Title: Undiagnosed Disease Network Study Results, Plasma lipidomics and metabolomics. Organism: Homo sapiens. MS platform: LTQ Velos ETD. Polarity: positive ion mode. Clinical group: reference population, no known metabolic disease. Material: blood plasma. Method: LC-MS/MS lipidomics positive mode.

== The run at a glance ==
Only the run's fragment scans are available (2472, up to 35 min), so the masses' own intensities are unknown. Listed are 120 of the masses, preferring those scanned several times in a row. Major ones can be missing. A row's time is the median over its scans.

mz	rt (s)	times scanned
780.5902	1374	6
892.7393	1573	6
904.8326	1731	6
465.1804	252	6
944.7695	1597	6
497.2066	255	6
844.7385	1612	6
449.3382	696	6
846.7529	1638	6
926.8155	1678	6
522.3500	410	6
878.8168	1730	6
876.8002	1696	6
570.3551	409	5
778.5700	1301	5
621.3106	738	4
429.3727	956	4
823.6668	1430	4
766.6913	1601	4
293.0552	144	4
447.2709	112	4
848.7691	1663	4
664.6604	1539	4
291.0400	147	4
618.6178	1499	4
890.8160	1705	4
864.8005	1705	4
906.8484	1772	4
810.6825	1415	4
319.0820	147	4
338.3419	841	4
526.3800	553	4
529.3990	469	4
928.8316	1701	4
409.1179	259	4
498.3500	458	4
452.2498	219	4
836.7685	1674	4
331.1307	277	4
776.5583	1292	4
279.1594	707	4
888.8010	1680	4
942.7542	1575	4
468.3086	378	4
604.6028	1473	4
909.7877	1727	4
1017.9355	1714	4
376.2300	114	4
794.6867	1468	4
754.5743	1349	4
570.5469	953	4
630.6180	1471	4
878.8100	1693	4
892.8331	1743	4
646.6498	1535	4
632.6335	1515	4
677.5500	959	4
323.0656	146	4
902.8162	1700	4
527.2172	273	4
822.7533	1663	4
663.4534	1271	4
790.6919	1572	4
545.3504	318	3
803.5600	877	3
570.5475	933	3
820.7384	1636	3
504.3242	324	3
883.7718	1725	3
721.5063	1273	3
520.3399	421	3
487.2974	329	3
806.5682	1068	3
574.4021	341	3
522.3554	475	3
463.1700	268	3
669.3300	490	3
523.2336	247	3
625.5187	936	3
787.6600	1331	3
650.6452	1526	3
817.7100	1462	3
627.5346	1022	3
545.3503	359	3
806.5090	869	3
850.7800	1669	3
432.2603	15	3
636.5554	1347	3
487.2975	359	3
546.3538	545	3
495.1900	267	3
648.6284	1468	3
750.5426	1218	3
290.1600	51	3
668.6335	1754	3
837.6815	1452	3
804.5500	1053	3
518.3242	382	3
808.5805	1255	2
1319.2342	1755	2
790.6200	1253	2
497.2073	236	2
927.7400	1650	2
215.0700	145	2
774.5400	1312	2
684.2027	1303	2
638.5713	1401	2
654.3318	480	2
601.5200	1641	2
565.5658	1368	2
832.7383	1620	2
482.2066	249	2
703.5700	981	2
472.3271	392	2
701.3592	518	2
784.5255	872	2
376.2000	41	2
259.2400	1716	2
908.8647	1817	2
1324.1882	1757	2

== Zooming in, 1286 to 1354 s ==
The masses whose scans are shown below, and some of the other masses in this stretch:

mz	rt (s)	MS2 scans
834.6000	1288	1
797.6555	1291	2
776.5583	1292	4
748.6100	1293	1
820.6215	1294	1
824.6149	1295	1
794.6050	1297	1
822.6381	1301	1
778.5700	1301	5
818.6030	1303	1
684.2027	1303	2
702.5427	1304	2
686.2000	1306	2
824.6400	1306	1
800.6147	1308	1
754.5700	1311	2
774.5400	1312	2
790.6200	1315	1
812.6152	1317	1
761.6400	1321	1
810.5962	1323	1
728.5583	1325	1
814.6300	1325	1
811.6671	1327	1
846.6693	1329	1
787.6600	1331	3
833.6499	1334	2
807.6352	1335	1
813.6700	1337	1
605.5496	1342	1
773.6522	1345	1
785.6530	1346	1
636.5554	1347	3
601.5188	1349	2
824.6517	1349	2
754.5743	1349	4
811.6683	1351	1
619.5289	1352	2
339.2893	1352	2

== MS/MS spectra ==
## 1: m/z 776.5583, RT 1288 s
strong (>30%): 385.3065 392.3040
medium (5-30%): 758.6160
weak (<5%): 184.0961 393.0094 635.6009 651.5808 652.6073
Tentative composition C45H79NO7P+. This scan alone may not settle the call.

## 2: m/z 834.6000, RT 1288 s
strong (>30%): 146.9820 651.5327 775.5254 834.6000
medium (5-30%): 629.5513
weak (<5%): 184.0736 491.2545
Tentative composition C46H86NNaO8P+.
Peaks:
- m/z 146.9820 C2H5NaO4P+
- m/z 775.5254 C43H77NaO8P+ (loss of C3H9N)
- m/z 834.6000 precursor

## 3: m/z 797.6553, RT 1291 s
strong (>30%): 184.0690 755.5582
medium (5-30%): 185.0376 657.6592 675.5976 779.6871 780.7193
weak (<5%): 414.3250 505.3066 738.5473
Tentative composition C46H90N2O6P+. This scan alone may not settle the call. Some main peaks are unassigned, so the spectrum may be mixed.

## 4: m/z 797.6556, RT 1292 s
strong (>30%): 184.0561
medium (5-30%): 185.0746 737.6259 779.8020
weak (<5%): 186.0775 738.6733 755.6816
Tentative composition C46H90N2O6P+. This scan alone may not settle the call. Some main peaks are unassigned, so the spectrum may be mixed.

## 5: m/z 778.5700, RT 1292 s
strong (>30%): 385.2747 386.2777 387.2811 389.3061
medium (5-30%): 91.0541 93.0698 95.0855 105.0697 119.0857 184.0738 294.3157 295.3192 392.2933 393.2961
Tentative composition C45H81NO7P+. This scan alone may not settle the call.
Peaks:
- m/z 91.0541 C7H7+
- m/z 93.0698 C7H9+
- m/z 95.0855 C7H11+
- m/z 105.0697 C8H9+
- m/z 119.0857 C9H11+
- m/z 184.0738 C5H15NO4P+
- m/z 294.3157 C20H40N+
- m/z 385.2747 C25H37O3+
- m/z 389.3061 C25H41O3+

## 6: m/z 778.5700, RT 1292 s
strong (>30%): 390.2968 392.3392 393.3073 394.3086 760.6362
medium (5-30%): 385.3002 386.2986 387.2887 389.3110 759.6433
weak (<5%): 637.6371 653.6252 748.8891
Tentative composition C45H81NO7P+. This scan alone may not settle the call.

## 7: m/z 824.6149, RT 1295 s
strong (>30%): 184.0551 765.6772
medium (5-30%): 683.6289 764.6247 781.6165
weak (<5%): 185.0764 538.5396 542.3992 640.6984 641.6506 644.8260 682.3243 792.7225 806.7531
The ion is C47H87NO8P+. This scan alone may not settle the call. Some main peaks are unassigned, so the spectrum may be mixed.

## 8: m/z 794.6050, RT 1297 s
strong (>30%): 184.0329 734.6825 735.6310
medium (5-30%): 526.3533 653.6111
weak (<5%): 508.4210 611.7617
Tentative composition C46H85NO7P+.

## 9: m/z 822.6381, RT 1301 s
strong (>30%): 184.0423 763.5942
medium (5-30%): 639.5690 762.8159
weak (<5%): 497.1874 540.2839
Tentative composition C48H89NO7P+. This scan alone may not settle the call.

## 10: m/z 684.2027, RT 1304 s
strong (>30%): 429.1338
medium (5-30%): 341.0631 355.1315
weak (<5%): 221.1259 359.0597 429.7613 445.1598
Likely siloxane background ion. This scan alone may not settle the call.

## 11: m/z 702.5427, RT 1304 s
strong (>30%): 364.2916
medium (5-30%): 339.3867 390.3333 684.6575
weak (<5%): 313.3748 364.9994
Tentative composition C39H77NO7P+. This scan alone may not settle the call.

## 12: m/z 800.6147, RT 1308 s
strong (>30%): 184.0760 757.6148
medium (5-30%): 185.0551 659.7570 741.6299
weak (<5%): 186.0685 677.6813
Likely formula C45H86NO8P ([M+H]+, ion C45H87NO8P+). This scan alone may not settle the call.
Peaks:
- m/z 184.0760 C12H10NO+
- m/z 757.6148 C44H86O7P+ (loss of HNCO)

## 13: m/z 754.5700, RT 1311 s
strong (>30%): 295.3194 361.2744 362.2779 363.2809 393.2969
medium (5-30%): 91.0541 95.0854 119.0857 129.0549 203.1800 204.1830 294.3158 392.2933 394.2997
Fragments with one fitting formula: 129.0549 C6H9O3+, 119.0857 C9H11+, 95.0854 C7H11+, 91.0541 C7H7+. No formula scored well. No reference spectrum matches.

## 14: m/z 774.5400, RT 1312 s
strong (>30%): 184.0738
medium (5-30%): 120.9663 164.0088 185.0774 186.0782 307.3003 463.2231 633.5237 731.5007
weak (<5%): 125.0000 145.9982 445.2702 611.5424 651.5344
Tentative composition C43H78NNaO7P+. This scan alone may not settle the call.
Peaks:
- m/z 164.0088 C2H8NNaO4P+
- m/z 307.3003 C21H39O+
- m/z 463.2231 C23H37NaO6P+
- m/z 731.5007 C41H73NaO7P+ (loss of C2H5N)

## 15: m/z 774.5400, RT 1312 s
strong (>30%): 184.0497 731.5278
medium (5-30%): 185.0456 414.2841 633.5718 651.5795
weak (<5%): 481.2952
Tentative composition C43H78NNaO7P+. This scan alone may not settle the call.

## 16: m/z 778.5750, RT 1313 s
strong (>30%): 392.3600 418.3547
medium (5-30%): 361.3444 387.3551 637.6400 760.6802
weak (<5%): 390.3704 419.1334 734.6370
Tentative composition C45H81NO7P+.

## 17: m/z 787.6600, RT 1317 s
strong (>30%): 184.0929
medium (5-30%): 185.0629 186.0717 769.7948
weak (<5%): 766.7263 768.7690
Tentative composition C45H90N2O6P+. The selected precursor is its M+2 isotope peak.

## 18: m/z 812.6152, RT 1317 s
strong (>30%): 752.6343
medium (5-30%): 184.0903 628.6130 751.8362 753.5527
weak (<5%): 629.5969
Probably PC 38:3, C46H86NO8P, as [M+H]+. This scan alone may not settle the call.

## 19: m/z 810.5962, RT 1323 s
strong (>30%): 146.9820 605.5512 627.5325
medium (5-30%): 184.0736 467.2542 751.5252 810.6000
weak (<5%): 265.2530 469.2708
Tentative composition C44H86NNaO8P+. This scan alone may not settle the call.
Peaks:
- m/z 146.9820 C2H5NaO4P+
- m/z 467.2542 C23H41NaO6P+
- m/z 751.5252 C41H77NaO8P+ (loss of C3H9N)
- m/z 810.6000 precursor

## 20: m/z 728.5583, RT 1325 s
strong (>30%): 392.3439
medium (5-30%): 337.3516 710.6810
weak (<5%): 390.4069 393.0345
Tentatively the lipid PE 36:1 (C41H80NO8P, [M+H-H2O]+).

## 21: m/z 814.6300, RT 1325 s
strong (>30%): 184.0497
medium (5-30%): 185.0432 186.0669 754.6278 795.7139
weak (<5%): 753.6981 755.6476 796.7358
Tentative composition C46H89NO8P+. Class: Glycerophospholipids. This scan alone may not settle the call.

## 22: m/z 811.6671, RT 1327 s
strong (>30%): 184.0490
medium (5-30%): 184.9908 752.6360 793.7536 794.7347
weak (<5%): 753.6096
Probably SM 42:3;O2, C47H91N2O6P, as [M+H]+. This scan alone may not settle the call.
Peaks:
- m/z 752.6360 C45H87NO5P+ (loss of C2H5NO)

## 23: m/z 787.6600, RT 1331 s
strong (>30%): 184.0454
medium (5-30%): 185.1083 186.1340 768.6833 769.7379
Tentative composition C45H90N2O6P+. The selected precursor is its M+2 isotope peak.

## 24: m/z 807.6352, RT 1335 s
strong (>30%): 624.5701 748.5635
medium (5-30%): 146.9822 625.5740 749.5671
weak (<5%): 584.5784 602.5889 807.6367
Tentatively the lipid SM 40:2;O2 (C45H89N2O6P, [M+Na]+).
Peaks:
- m/z 146.9822 C2H5NaO4P+
- m/z 748.5635 C42H80NNaO6P+ (loss of C3H9N)
- m/z 807.6367 precursor

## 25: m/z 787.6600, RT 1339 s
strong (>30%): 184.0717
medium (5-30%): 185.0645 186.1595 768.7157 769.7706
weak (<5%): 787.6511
Tentative composition C45H90N2O6P+. The selected precursor is its M+2 isotope peak.

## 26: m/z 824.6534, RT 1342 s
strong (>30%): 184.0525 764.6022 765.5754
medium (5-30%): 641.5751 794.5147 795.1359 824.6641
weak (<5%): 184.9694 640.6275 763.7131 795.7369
Tentative composition C48H91NO7P+. This scan alone may not settle the call.

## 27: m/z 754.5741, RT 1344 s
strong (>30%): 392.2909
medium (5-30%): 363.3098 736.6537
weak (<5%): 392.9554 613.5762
Tentative composition C43H81NO7P+. Class: Glycerophospholipids.
Peaks:
- m/z 392.2909 C20H43NO4P+

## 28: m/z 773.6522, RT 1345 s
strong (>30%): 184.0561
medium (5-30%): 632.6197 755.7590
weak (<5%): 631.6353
Tentative composition C44H90N2O6P+. This scan alone may not settle the call. Some main peaks are unassigned, so the spectrum may be mixed.

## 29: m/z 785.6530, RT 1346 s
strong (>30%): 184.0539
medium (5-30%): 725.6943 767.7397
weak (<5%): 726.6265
Tentative composition C45H90N2O6P+.

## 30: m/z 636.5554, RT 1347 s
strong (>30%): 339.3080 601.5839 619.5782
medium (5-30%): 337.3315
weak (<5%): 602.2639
Tentative composition C39H74NO5+. This scan alone may not settle the call. Some main peaks are unassigned, so the spectrum may be mixed.

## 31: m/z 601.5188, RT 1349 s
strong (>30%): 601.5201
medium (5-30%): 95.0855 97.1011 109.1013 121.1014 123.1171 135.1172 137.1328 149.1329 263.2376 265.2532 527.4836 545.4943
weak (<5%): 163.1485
Tentative composition C39H69O4+.
Peaks:
- m/z 95.0855 C7H11+
- m/z 97.1011 C7H13+
- m/z 109.1013 C8H13+
- m/z 121.1014 C9H13+
- m/z 123.1171 C9H15+
- m/z 135.1172 C10H15+
- m/z 137.1328 C10H17+
- m/z 149.1329 C11H17+
- m/z 163.1485 C12H19+
- m/z 263.2376 C18H31O+
- m/z 265.2532 C18H33O+
- m/z 527.4836 C36H63O2+ (loss of C3H6O2)
- m/z 545.4943 C36H65O3+ (loss of C3H4O)
- m/z 601.5201 precursor

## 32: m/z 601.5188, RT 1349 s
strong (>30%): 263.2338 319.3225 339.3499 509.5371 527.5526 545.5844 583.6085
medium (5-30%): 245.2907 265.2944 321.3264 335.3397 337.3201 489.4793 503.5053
Tentative composition C39H69O4+.

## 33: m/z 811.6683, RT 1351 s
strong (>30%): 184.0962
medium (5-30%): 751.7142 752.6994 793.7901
Likely formula C47H91N2O6P ([M+H]+, ion C47H92N2O6P+). This scan alone may not settle the call.
Peaks:
- m/z 184.0962 C9H14NO3+

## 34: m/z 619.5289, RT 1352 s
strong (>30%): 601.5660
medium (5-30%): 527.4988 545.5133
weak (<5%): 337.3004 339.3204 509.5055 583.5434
Likely inorganic or metal-containing ion.

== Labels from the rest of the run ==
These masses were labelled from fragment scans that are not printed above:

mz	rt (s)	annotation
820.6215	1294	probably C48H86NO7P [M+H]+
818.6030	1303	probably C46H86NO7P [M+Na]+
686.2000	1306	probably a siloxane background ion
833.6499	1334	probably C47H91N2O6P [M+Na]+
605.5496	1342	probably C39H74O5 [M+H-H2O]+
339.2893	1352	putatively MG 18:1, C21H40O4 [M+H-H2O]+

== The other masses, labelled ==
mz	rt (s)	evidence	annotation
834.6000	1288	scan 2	tentatively C46H86NNaO8P+
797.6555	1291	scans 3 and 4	tentatively C46H90N2O6P+ (the spectrum may be mixed)
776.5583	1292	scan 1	tentatively C45H79NO7P+
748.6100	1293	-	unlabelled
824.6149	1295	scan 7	probably C47H87NO8P+ (the spectrum may be mixed)
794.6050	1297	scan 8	tentatively C46H85NO7P+
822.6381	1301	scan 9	tentatively C48H89NO7P+
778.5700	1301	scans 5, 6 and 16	tentatively C45H81NO7P+
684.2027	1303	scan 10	probably a siloxane background ion
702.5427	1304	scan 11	tentatively C39H77NO7P+
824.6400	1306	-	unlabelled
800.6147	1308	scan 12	probably C45H86NO8P [M+H]+
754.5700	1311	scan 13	unlabelled
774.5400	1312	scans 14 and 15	tentatively C43H78NNaO7P+
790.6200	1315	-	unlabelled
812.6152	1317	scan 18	likely PC 38:3, C46H86NO8P [M+H]+
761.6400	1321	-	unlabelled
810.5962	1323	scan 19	tentatively C44H86NNaO8P+
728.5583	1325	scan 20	tentatively PE 36:1, C41H80NO8P [M+H-H2O]+
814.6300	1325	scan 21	tentatively C46H89NO8P+
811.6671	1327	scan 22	likely SM 42:3;O2, C47H91N2O6P [M+H]+
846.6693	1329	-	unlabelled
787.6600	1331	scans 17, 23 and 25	perhaps an isotope peak of C45H90N2O6P+
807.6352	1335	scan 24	tentatively SM 40:2;O2, C45H89N2O6P [M+Na]+
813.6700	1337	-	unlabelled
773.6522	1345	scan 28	tentatively C44H90N2O6P+ (the spectrum may be mixed)
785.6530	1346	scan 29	tentatively C45H90N2O6P+
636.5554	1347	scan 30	tentatively C39H74NO5+ (the spectrum may be mixed)
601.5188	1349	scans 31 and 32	tentatively C39H69O4+
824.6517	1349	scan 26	tentatively C48H91NO7P+
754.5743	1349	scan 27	tentatively C43H81NO7P+
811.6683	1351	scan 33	probably C47H91N2O6P [M+H]+
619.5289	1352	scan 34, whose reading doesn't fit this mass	unlabelled